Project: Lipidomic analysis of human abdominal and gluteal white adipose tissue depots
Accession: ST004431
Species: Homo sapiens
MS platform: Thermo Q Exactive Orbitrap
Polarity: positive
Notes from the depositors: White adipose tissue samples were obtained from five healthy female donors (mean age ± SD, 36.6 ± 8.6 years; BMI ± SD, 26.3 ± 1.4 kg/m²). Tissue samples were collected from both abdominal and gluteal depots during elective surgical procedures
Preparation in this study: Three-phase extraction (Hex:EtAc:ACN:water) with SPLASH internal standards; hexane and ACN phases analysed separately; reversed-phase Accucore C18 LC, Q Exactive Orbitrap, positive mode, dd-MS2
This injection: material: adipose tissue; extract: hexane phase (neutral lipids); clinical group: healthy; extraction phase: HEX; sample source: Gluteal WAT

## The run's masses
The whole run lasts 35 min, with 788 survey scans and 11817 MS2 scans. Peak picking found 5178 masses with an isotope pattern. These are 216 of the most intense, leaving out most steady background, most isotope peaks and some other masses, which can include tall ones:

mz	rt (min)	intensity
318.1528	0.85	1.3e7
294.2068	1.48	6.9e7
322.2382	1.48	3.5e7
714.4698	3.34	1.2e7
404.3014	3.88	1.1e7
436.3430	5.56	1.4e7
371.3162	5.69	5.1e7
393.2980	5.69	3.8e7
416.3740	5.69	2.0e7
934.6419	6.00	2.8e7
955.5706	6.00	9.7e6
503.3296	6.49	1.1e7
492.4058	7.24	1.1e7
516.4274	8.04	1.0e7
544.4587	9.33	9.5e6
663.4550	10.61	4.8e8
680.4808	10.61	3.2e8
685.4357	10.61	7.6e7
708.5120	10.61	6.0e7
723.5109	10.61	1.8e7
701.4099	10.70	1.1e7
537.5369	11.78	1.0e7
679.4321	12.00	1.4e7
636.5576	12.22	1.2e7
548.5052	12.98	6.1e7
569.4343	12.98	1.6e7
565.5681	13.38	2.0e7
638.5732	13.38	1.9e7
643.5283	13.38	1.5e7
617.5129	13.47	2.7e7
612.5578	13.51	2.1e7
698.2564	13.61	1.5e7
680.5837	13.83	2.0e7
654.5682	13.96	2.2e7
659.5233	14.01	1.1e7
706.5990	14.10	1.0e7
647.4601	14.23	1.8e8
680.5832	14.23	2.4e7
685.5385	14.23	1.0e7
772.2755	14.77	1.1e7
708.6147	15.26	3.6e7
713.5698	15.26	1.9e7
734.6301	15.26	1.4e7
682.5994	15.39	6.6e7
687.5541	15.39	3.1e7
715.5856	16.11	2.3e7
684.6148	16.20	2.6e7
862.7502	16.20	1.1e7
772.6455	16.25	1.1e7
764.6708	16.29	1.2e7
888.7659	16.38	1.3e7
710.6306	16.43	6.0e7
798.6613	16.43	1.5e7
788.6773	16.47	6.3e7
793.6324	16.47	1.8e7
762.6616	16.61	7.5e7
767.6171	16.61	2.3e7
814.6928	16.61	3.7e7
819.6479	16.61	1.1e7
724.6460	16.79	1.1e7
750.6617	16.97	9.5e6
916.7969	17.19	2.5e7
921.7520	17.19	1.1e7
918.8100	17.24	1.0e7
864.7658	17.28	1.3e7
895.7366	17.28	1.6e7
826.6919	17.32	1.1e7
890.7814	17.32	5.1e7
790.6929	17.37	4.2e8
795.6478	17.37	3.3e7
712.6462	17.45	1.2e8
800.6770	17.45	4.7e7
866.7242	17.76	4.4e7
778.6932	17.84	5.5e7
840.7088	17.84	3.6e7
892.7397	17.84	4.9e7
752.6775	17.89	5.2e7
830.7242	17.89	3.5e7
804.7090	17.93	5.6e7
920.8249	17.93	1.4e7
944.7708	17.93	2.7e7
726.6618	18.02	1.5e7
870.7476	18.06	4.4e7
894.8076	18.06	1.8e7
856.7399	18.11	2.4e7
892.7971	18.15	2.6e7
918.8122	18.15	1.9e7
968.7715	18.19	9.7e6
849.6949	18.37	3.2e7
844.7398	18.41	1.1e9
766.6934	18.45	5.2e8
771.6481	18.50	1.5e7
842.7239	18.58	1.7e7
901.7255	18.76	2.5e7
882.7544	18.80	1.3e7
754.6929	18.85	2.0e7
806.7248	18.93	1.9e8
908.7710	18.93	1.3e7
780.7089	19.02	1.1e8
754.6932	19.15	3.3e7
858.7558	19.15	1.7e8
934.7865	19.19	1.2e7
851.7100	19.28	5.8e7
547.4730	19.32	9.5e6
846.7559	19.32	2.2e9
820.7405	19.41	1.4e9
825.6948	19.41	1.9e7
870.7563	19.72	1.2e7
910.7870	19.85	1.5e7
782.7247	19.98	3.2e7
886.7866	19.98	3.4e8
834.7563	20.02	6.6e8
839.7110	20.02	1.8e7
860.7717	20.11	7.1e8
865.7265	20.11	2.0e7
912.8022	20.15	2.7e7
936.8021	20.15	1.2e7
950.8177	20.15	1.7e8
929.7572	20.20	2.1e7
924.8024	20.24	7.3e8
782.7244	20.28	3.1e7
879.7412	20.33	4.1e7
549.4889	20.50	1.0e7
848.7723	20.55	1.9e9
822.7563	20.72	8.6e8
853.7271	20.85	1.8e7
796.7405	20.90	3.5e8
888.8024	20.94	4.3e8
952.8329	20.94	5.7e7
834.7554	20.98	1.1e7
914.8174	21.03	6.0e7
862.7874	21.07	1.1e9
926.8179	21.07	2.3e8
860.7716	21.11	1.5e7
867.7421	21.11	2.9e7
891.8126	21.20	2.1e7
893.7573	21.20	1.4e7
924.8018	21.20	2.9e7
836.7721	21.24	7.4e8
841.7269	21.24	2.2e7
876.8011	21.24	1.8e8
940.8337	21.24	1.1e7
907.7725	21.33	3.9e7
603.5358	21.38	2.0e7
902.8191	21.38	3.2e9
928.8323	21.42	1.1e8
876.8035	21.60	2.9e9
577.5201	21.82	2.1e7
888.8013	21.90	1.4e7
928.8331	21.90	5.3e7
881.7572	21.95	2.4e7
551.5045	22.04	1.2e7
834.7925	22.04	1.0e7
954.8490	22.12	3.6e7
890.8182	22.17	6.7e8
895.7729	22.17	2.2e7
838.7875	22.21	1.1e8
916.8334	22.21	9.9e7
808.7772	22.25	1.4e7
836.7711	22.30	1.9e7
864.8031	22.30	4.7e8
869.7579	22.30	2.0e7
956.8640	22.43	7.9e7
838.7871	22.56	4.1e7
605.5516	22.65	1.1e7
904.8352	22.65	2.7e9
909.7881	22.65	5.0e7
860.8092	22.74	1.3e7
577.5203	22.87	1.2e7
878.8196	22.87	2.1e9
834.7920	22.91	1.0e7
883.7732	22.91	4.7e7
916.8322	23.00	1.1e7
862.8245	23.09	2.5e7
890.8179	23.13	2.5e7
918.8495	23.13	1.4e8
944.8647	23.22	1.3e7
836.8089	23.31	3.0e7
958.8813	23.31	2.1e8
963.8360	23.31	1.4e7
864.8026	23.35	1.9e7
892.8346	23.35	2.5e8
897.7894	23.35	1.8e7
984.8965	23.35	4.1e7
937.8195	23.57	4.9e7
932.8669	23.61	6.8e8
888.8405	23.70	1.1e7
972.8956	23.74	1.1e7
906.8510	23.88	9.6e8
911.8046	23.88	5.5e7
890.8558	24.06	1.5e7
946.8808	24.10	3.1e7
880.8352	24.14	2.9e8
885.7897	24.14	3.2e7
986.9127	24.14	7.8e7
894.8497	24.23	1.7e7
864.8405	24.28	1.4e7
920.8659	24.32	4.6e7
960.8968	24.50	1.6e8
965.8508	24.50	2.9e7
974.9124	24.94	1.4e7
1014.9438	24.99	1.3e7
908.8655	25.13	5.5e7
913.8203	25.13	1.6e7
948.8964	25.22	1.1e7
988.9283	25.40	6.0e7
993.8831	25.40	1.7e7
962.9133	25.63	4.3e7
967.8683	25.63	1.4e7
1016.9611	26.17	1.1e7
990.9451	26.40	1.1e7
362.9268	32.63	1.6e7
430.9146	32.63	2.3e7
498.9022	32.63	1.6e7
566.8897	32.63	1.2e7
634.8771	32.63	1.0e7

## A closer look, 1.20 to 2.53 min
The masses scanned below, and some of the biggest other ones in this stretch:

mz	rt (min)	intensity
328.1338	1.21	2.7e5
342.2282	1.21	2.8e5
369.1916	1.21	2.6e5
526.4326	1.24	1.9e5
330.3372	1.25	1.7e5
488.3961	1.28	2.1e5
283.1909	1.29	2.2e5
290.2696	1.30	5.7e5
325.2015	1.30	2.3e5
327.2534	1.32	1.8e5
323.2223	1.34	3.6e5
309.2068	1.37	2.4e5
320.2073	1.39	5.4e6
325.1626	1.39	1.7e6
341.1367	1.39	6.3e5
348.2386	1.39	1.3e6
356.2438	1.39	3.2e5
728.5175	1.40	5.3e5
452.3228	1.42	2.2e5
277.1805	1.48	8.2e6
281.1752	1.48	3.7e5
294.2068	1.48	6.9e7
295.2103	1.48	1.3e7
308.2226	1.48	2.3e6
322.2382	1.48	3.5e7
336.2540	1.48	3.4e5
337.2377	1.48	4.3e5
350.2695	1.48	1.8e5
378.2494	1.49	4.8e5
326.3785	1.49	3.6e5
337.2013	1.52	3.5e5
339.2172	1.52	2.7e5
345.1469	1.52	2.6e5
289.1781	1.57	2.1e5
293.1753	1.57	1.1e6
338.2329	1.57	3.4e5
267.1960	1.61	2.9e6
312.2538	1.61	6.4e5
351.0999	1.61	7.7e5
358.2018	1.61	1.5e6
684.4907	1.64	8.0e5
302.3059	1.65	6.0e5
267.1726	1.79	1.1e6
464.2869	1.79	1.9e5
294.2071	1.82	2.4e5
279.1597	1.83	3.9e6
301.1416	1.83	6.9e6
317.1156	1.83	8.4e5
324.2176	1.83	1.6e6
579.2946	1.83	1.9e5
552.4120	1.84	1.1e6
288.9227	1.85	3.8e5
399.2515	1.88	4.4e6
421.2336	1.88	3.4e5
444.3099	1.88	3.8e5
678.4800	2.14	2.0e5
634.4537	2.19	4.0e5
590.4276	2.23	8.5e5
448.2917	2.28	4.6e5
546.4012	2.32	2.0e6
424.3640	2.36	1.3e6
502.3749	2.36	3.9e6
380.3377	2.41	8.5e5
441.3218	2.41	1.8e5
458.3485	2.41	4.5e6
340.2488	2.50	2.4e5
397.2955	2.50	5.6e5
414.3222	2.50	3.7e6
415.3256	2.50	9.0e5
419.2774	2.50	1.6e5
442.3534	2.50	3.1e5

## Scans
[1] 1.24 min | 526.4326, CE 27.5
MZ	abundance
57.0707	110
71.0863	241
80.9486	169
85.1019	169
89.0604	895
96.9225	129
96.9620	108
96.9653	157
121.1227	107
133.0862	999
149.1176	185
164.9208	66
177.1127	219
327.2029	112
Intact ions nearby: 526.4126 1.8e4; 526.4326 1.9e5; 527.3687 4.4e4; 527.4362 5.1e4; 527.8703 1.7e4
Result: Tentatively CCCCCCCCCCCCCOCCOCCOCCOCCOCCOCCOCCO or a related isomer (C27H56O8, [M+NH4]+). Likely class: Organooxygen compounds.
Peak formulas, by exact mass:
- 327.2029 C14H31O8+
- 85.1019 C6H13+
- 71.0863 C5H11+
- 57.0707 C4H9+

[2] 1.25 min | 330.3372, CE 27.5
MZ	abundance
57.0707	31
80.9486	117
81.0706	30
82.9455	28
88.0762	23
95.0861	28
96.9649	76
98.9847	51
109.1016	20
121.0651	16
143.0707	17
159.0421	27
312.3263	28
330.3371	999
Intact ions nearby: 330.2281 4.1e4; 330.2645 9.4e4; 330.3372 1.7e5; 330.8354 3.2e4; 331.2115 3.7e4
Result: Composition C20H44NO2+; not identified further. This scan alone may not settle the call. The spectrum may be mixed.

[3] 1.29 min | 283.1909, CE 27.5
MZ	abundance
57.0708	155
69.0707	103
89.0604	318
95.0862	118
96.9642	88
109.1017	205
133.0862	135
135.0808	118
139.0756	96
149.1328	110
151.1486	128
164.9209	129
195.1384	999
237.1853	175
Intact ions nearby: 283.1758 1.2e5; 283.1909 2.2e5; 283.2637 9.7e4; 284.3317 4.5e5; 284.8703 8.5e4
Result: Ion C16H27O4+, likely [M+H]+ of C16H26O4; structure open. The spectrum may be mixed.
Peak formulas, by exact mass:
- 237.1853 C15H25O2+
- 195.1384 C12H19O2+
- 151.1486 C11H19+
- 139.0756 C8H11O2+
- 135.0808 C9H11O+
- 109.1017 C8H13+
- 95.0862 C7H11+
- 69.0707 C5H9+
- 57.0708 C4H9+

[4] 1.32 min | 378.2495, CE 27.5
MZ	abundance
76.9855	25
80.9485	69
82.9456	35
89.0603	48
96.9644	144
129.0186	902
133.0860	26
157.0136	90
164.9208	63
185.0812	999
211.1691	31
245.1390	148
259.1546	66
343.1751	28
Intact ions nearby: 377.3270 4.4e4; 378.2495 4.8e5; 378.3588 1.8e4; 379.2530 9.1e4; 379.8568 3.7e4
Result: [M+NH4]+ of C18H32O7, probably Tributyl citrate, CCCCOC(=O)CC(O)(CC(=O)OCCCC)C(=O)OCCCC. Likely class: Carboxylic acids and derivatives.
Possible structures for C18H32O7 [M+NH4]+ (probability):
- Tributyl citrate, CCCCOC(=O)CC(O)(CC(=O)OCCCC)C(=O)OCCCC (0.72)
- tris(2-methylpropyl) 2-hydroxypropane-1,2,3-tricarboxylate, CC(C)COC(=O)CC(O)(CC(=O)OCC(C)C)C(=O)OCC(C)C (0.05)
- dibutyl 2-(1-butylperoxyethenyl)-2-hydroxybutanedioate, C=C(OOCCCC)C(O)(CC(=O)OCCCC)C(=O)OCCCC (0.03)
- something else (0.20)
Peak formulas, by exact mass:
- 259.1546 C13H23O5+
- 245.1390 C12H21O5+
- 185.0812 C9H13O4+
- 157.0136 C6H5O5+
- 129.0186 C5H5O4+
- 89.0603 C4H9O2+

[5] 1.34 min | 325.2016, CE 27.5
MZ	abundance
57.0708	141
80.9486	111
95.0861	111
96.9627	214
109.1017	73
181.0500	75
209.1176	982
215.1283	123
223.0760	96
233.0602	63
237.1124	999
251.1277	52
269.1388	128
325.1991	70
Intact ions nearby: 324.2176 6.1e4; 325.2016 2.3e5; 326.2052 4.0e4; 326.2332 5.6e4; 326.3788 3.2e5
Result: Ion formula probably C18H29O5+. This scan alone may not settle the call.
Possible structures for C18H28O5 [M+H]+ (probability):
- Hymeglusin, CC(=CC(=O)O)C=C(C)CC(C)CCCCC1OC(=O)C1CO (0.11)
- something else (0.89)
Peak formulas, by exact mass:
- 325.1991 precursor
- 269.1388 C14H21O5+
- 237.1124 C13H17O4+
- 215.1283 C11H19O4+
- 209.1176 C12H17O3+
- 181.0500 C9H9O4+
- 109.1017 C8H13+
- 95.0861 C7H11+
- 57.0708 C4H9+

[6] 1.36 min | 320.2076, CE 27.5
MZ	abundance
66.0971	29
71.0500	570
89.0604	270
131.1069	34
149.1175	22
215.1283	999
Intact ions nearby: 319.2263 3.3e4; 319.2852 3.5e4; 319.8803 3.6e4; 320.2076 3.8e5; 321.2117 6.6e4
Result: Composition C15H30NO6+; not identified further.
Peak formulas, by exact mass:
- 215.1283 C11H19O4+
- 89.0604 C4H9O2+
- 71.0500 C4H7O+

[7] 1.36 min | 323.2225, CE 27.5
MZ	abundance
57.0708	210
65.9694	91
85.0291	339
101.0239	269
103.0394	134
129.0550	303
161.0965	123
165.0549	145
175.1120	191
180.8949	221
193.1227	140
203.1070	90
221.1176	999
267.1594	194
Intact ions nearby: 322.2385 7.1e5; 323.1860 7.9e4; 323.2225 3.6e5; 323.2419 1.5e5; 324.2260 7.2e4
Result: Ion C19H31O4+, likely [M+H]+ of C19H30O4; structure open.
Peak formulas, by exact mass:
- 267.1594 C15H23O4+
- 221.1176 C13H17O3+
- 193.1227 C12H17O2+
- 175.1120 C12H15O+
- 165.0549 C9H9O3+
- 161.0965 C11H13O+
- 129.0550 C6H9O3+
- 103.0394 C4H7O3+
- 101.0239 C4H5O3+
- 85.0291 C4H5O2+
- 57.0708 C4H9+

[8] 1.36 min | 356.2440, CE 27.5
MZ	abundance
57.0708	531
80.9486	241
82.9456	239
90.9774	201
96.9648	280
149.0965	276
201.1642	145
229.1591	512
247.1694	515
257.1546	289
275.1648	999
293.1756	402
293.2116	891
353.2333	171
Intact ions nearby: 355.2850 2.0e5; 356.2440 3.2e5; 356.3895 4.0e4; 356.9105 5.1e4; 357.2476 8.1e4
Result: Ion C19H34NO5+, likely [M+NH4]+ of C19H30O5; structure open.
Peak formulas, by exact mass:
- 293.2116 C18H29O3+
- 293.1756 C17H25O4+
- 275.1648 C17H23O3+
- 257.1546 C17H21O2+
- 229.1591 C16H21O+
- 149.0965 C10H13O+
- 57.0708 C4H9+

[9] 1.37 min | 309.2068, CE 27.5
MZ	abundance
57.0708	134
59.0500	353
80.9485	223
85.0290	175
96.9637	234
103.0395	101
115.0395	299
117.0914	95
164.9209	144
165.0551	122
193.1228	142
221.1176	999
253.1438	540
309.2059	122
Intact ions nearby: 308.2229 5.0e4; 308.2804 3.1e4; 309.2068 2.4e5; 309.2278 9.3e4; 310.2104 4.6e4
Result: Composition C18H29O4+; not identified further.
Peak formulas, by exact mass:
- 309.2059 precursor
- 253.1438 C14H21O4+
- 221.1176 C13H17O3+
- 193.1228 C12H17O2+
- 165.0551 C9H9O3+
- 117.0914 C6H13O2+
- 115.0395 C5H7O3+
- 103.0395 C4H7O3+
- 85.0290 C4H5O2+
- 59.0500 C3H7O+
- 57.0708 C4H9+

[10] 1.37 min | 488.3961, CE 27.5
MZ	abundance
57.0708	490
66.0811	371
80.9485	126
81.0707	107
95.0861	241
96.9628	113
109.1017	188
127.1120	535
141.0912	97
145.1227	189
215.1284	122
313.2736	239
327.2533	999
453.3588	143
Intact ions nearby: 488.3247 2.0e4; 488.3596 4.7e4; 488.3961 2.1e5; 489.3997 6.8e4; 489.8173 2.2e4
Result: Composition C27H54NO6+; not identified further. Likely class: Glycerolipids.
Peak formulas, by exact mass:
- 453.3588 C27H49O5+
- 215.1284 C11H19O4+
- 145.1227 C8H17O2+
- 141.0912 C8H13O2+
- 127.1120 C8H15O+
- 109.1017 C8H13+
- 95.0861 C7H11+
- 81.0707 C6H9+
- 57.0708 C4H9+

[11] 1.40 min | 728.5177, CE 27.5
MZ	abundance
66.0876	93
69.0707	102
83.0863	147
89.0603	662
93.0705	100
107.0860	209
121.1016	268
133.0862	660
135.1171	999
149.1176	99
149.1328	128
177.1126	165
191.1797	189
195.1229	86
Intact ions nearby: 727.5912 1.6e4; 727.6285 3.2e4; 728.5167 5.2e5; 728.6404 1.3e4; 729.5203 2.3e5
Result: Ion formula probably C36H74NO13+. The call may need more than this one scan.
Possible structures for C36H70O13 [M+NH4]+ (probability):
- CCCCCCCCCC(=O)OCCOCCOCCOCCOCCOCCOCCOCCOCCOCCOC(=O)CCCCC (0.12)
- CCCCC(CC)C(=O)OCCOCCOCCOCCOCCOCCOCCOCCOCCOCCOC(=O)C(CC)CCCC (0.08)
- CCCCCCCC(=O)OCCOCCOCCOCCOCCOCCOCCOCCOCCOCCOC(=O)C(CC)CCCC (0.04)
- something else (0.76)
Peak formulas, by exact mass:
- 195.1229 C8H19O5+
- 191.1797 C14H23+
- 177.1126 C8H17O4+
- 133.0862 C6H13O3+
- 107.0860 C8H11+
- 93.0705 C7H9+
- 89.0603 C4H9O2+
- 83.0863 C6H11+
- 69.0707 C5H9+

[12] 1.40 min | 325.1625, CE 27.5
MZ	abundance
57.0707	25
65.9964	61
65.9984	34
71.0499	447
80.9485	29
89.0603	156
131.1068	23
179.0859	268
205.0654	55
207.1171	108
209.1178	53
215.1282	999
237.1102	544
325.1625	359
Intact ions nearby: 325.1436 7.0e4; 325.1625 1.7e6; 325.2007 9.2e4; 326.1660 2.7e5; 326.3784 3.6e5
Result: Comes out with scan 6, and together they fit one molecule, C15H26O6, as [M+NH4]+ there and [M+Na]+ here. [M+Na]+ of C15H26O6, probably Tributyrin (C4:0), CCCC(=O)OCC(COC(=O)CCC)OC(=O)CCC. Likely class: Glycerolipids.
Possible structures for C15H26O6 [M+Na]+ (probability):
- Tributyrin (C4:0), CCCC(=O)OCC(COC(=O)CCC)OC(=O)CCC (0.82)
- 1,1-di(butanoyloxy)propyl butanoate, CCCC(=O)OC(CC)(OC(=O)CCC)OC(=O)CCC (0.04)
- 2,3-bis(2-methylpropanoyloxy)propyl 2-methylpropanoate, CC(C)C(=O)OCC(COC(=O)C(C)C)OC(=O)C(C)C (0.03)
- something else (0.11)
Peak formulas, by exact mass:
- 325.1625 precursor
- 237.1102 C11H18NaO4+
- 215.1282 C11H19O4+
- 209.1178 C12H17O3+
- 89.0603 C4H9O2+
- 71.0499 C4H7O+

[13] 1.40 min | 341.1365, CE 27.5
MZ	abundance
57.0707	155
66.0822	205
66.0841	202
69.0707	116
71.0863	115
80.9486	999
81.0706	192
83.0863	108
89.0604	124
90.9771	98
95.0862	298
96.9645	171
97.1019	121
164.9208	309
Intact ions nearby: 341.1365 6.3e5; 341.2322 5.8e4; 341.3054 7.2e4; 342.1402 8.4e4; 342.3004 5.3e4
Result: Appears at about the same time as scan 12, and the two masses fit one molecule, C15H26O6, as [M+Na]+ there and [M+K]+ here. That would make the ion C15H26KO6+.

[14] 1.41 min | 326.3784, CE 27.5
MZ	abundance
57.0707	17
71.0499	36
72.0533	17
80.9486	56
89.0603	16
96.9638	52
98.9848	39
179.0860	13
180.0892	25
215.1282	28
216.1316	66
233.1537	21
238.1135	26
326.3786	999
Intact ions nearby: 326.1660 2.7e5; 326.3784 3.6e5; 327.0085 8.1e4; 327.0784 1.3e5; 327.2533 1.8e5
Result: Ion formula probably C22H48N+. This scan alone may not settle the call. The spectrum may be mixed.

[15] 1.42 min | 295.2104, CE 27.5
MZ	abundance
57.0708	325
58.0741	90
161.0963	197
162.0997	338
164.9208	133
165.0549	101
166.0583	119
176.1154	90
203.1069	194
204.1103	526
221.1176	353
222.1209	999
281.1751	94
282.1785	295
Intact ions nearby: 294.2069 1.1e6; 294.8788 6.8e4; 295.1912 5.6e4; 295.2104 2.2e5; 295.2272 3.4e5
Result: Composition C17H28NO3+; not identified further. The selected precursor is its M+1 isotope peak. The spectrum may be mixed.

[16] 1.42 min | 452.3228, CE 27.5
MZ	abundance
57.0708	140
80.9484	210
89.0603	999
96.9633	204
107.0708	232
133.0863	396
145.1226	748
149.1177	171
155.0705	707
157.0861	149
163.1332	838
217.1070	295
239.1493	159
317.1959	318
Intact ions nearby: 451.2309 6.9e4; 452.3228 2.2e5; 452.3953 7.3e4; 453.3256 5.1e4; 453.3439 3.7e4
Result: [M+NH4]+ of C22H42O8, probably Bis[2-(2-butoxyethoxy)ethyl] hexandioate, CCCCOCCOCCOC(=O)CCCCC(=O)OCCOCCOCCCC.
Possible structures for C22H42O8 [M+NH4]+ (probability):
- Bis[2-(2-butoxyethoxy)ethyl] hexandioate, CCCCOCCOCCOC(=O)CCCCC(=O)OCCOCCOCCCC (0.71)
- something else (0.29)
Peak formulas, by exact mass:
- 239.1493 C10H23O6+
- 163.1332 C8H19O3+
- 157.0861 C8H13O3+
- 155.0705 C8H11O3+
- 145.1226 C8H17O2+
- 133.0863 C6H13O3+
- 107.0708 C4H11O3+
- 89.0603 C4H9O2+
- 57.0708 C4H9+

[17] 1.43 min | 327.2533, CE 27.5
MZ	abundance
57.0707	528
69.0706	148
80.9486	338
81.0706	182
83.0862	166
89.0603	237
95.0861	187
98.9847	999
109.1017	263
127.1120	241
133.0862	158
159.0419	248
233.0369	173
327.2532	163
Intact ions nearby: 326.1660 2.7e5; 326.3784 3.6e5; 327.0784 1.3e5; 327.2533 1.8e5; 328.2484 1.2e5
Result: Ion formula probably C19H35O4+. Possibly formed in the source. The spectrum may be mixed.
Peak formulas, by exact mass:
- 327.2532 precursor
- 127.1120 C8H15O+
- 109.1017 C8H13+
- 95.0861 C7H11+
- 83.0862 C6H11+
- 81.0706 C6H9+
- 69.0706 C5H9+
- 57.0707 C4H9+

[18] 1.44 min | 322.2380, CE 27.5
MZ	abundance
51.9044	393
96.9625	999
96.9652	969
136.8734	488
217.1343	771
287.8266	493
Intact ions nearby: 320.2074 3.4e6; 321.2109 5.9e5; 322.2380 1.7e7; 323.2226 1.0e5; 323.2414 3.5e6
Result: Ion formula probably C19H32NO3+. Much of the strong signal is not assigned to this ion.

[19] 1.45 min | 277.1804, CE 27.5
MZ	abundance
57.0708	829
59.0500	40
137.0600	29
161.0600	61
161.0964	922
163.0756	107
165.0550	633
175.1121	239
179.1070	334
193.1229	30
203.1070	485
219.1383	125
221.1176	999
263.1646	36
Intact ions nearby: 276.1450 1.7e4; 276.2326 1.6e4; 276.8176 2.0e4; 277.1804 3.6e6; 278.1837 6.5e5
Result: Composition C17H25O3+; not identified further.
Possible structures for C17H24O3 [M+H]+ (probability):
- CC(C)(C)C1=CC(=CC(=O)CO)C=C(C(C)(C)C)C1=O (0.10)
- something else (0.90)
Peak formulas, by exact mass:
- 221.1176 C13H17O3+
- 219.1383 C14H19O2+
- 203.1070 C13H15O2+
- 179.1070 C11H15O2+
- 175.1121 C12H15O+
- 165.0550 C9H9O3+
- 163.0756 C10H11O2+
- 161.0964 C11H13O+
- 161.0600 C10H9O2+
- 57.0708 C4H9+

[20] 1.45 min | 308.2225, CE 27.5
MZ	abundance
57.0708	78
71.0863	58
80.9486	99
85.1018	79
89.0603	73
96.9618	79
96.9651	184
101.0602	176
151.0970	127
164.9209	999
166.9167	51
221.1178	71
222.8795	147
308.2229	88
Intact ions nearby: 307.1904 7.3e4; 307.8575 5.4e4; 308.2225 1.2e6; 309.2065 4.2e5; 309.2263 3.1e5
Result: Composition C18H30NO3+; not identified further. This ion alone may not settle the call. Much of the strong signal is not assigned to this ion.

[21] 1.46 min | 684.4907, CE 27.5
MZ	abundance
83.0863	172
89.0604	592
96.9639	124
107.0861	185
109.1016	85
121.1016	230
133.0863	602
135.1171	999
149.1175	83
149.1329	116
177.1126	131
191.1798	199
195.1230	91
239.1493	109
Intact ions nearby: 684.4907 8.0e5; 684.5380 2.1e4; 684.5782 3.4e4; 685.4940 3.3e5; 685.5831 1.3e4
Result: Ion C34H70NO12+, likely [M+NH4]+ of C34H66O12; structure open.
Possible structures for C34H66O12 [M+NH4]+ (probability):
- CC(C)CC(C)(C#CC(C)(CC(C)C)OCCOCCOCCOCCOCCO)OCCOCCOCCOCCOCCO (0.35)
- something else (0.65)
Peak formulas, by exact mass:
- 239.1493 C10H23O6+
- 195.1230 C8H19O5+
- 191.1798 C14H23+
- 177.1126 C8H17O4+
- 133.0863 C6H13O3+
- 109.1016 C8H13+
- 107.0861 C8H11+
- 89.0604 C4H9O2+
- 83.0863 C6H11+

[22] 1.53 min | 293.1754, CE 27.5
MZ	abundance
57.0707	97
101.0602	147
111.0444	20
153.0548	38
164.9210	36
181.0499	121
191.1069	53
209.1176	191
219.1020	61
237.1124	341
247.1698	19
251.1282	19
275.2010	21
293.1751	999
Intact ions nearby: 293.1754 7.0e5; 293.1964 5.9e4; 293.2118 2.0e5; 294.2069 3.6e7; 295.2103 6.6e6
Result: Composition C17H25O4+; not identified further.
Peak formulas, by exact mass:
- 293.1751 precursor
- 251.1282 C14H19O4+
- 247.1698 C16H23O2+
- 237.1124 C13H17O4+
- 219.1020 C13H15O3+
- 209.1176 C12H17O3+
- 191.1069 C12H15O2+
- 181.0499 C9H9O4+
- 153.0548 C8H9O3+
- 111.0444 C6H7O2+
- 101.0602 C5H9O2+
- 57.0707 C4H9+

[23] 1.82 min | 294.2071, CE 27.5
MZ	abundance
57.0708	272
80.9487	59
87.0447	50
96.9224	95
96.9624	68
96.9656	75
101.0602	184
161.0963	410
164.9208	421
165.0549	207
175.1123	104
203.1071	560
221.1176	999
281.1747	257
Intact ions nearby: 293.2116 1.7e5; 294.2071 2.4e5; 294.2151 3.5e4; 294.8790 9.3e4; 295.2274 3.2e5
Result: Ion C17H28NO3+, likely [M+NH4]+ of C17H24O3; structure open. Likely class: Benzene and substituted derivatives.
Peak formulas, by exact mass:
- 221.1176 C13H17O3+
- 175.1123 C12H15O+
- 165.0549 C9H9O3+
- 161.0963 C11H13O+
- 101.0602 C5H9O2+
- 87.0447 C4H7O2+
- 57.0708 C4H9+

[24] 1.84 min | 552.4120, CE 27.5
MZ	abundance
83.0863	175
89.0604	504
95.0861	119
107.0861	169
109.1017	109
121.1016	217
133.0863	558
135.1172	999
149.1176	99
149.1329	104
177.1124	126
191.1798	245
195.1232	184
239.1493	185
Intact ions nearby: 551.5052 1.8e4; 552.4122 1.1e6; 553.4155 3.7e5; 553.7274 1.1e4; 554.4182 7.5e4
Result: Ion formula probably C28H58NO9+.
Peak formulas, by exact mass:
- 239.1493 C10H23O6+
- 195.1232 C8H19O5+
- 191.1798 C14H23+
- 177.1124 C8H17O4+
- 133.0863 C6H13O3+
- 109.1017 C8H13+
- 107.0861 C8H11+
- 95.0861 C7H11+
- 89.0604 C4H9O2+
- 83.0863 C6H11+

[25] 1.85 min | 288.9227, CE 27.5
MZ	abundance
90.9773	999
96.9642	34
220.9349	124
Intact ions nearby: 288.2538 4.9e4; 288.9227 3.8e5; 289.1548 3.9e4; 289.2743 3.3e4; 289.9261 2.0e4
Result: Likely inorganic or metal-containing ion. This scan alone may not settle the call.

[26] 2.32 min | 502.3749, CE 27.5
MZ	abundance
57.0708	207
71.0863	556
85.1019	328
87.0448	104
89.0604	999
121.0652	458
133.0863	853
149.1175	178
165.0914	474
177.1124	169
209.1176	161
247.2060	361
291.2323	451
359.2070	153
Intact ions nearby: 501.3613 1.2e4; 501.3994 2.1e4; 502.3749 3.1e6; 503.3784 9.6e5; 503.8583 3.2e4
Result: Composition C27H52NO7+; not identified further. Likely class: Benzene and substituted derivatives.
Peak formulas, by exact mass:
- 359.2070 C18H31O7+
- 247.2060 C17H27O+
- 209.1176 C12H17O3+
- 165.0914 C10H13O2+
- 121.0652 C8H9O+
- 87.0448 C4H7O2+
- 85.1019 C6H13+
- 71.0863 C5H11+
- 57.0708 C4H9+

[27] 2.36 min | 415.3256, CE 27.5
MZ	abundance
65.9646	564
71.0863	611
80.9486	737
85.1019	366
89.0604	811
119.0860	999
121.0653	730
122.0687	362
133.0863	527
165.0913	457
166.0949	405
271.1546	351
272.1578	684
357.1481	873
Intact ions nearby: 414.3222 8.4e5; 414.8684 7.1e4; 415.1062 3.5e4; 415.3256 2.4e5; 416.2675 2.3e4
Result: Ion C23H44NO5+, likely [M+NH4]+ of C23H40O5; structure open. The selected precursor is its M+1 isotope peak.

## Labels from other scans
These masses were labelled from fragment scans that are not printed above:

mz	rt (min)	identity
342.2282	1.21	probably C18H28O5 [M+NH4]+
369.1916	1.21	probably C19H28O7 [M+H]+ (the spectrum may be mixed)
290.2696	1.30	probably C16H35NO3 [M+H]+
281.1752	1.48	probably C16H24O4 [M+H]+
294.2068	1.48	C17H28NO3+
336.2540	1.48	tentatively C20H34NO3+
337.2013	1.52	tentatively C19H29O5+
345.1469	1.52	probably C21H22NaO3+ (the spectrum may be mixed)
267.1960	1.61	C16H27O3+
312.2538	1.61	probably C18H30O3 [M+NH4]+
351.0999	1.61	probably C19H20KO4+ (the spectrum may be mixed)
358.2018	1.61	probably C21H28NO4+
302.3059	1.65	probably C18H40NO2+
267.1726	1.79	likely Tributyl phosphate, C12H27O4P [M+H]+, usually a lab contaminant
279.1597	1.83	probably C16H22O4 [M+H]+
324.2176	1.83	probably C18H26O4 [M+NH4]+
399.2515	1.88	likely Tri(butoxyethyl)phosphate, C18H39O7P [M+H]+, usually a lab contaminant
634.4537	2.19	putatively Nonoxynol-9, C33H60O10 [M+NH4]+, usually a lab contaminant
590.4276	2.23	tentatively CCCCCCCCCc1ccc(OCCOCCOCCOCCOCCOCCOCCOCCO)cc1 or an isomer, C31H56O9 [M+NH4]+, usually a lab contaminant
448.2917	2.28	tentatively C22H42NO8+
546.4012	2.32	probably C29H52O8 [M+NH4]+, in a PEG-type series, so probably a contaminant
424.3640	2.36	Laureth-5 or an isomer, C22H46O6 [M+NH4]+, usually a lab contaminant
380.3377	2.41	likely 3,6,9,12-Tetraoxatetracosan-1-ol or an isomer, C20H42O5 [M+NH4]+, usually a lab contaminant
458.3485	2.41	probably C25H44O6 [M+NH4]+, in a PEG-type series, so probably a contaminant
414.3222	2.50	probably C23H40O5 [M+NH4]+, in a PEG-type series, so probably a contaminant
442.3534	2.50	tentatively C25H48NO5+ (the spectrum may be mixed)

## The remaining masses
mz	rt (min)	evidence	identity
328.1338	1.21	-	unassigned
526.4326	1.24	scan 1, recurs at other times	tentatively CCCCCCCCCCCCCOCCOCCOCCOCCOCCOCCOCCO or an isomer, C27H56O8 [M+NH4]+, usually a lab contaminant (perhaps background, or a peak's tail)
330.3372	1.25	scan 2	probably C20H44NO2+ (the spectrum may be mixed)
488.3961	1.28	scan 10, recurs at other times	C27H54NO6+ (perhaps background, or a peak's tail)
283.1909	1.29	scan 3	probably C16H26O4 [M+H]+ (the spectrum may be mixed)
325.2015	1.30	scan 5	tentatively C18H29O5+
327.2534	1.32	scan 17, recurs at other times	tentatively C19H35O4+ (the spectrum may be mixed) (perhaps background, or a peak's tail)
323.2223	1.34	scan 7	probably C19H30O4 [M+H]+
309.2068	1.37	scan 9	C18H29O4+
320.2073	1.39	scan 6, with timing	probably [M+NH4]+ of the molecule that gives 325.1626 (likely Tributyrin (C4:0))
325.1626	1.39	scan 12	likely Tributyrin (C4:0), C15H26O6 [M+Na]+
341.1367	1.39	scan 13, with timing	probably [M+K]+ of the molecule that gives 325.1626 (likely Tributyrin (C4:0))
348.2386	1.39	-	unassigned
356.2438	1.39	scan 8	probably C19H30O5 [M+NH4]+
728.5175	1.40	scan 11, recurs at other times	tentatively C36H74NO13+ (perhaps background, or a peak's tail)
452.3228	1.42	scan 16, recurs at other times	likely Bis[2-(2-butoxyethoxy)ethyl] hexandioate, C22H42O8 [M+NH4]+, usually a lab contaminant (perhaps background, or a peak's tail)
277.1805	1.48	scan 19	C17H25O3+
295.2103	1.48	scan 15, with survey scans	probably an isotope peak of 294.2068
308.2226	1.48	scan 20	probably C18H30NO3+ (the spectrum may be mixed)
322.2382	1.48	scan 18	tentatively C19H32NO3+ (the spectrum may be mixed)
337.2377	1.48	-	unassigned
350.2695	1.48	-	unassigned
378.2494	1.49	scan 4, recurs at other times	likely Tributyl citrate, C18H32O7 [M+NH4]+, usually a lab contaminant (perhaps background, or a peak's tail)
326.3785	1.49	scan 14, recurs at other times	tentatively C22H48N+ (the spectrum may be mixed) (perhaps background, or a peak's tail)
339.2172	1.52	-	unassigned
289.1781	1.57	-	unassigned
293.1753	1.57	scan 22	C17H25O4+
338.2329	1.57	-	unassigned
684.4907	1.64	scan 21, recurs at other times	probably C34H66O12 [M+NH4]+ (perhaps background, or a peak's tail)
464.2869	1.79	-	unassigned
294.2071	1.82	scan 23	probably C17H24O3 [M+NH4]+
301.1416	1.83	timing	probably [M+Na]+ of the molecule that gives 279.1597 (C16H22O4)
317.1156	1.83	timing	probably [M+K]+ of the molecule that gives 279.1597 (C16H22O4)
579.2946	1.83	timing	probably [2M+Na]+ of the molecule that gives 279.1597 (C16H22O4)
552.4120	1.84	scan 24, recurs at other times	tentatively C28H58NO9+ (perhaps background, or a peak's tail)
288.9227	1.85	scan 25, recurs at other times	probably an inorganic or metal-containing ion (perhaps background, or a peak's tail)
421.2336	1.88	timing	probably [M+Na]+ of the molecule that gives 399.2515 (likely Tri(butoxyethyl)phosphate), usually a lab contaminant
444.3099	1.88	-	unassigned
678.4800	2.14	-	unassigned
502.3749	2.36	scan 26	C27H52NO7+, in a PEG-type series, so probably a contaminant
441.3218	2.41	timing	probably [M+H]+ of the molecule that gives 458.3485 (C25H44O6), in a PEG-type series, so probably a contaminant
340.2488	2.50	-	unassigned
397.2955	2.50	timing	probably [M+H]+ of the molecule that gives 414.3222 (C23H40O5), in a PEG-type series, so probably a contaminant
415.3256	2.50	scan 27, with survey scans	probably an isotope peak of 414.3222
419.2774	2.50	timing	probably [M+Na]+ of the molecule that gives 414.3222 (C23H40O5), in a PEG-type series, so probably a contaminant

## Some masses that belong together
- At 1.39 min, 3 masses probably come from one molecule, likely Tributyrin (C4:0) (C15H26O6): 325.1626 [M+Na]+, 320.2073 [M+NH4]+ and 341.1367 [M+K]+.
- At 1.83 min, 4 masses probably come from one molecule, C16H22O4: 279.1597 [M+H]+, 301.1416 [M+Na]+, 317.1156 [M+K]+ and 579.2946 [2M+Na]+.
- At 1.88 min, 2 masses probably come from one molecule, likely Tri(butoxyethyl)phosphate (C18H39O7P), usually a lab contaminant: 399.2515 [M+H]+ and 421.2336 [M+Na]+.
- At 2.41 min, 2 masses probably come from one molecule, C25H44O6, in a PEG-type series, so probably a contaminant: 458.3485 [M+NH4]+ and 441.3218 [M+H]+.
- At 2.50 min, 3 masses probably come from one molecule, C23H40O5, in a PEG-type series, so probably a contaminant: 414.3222 [M+NH4]+, 397.2955 [M+H]+ and 419.2774 [M+Na]+.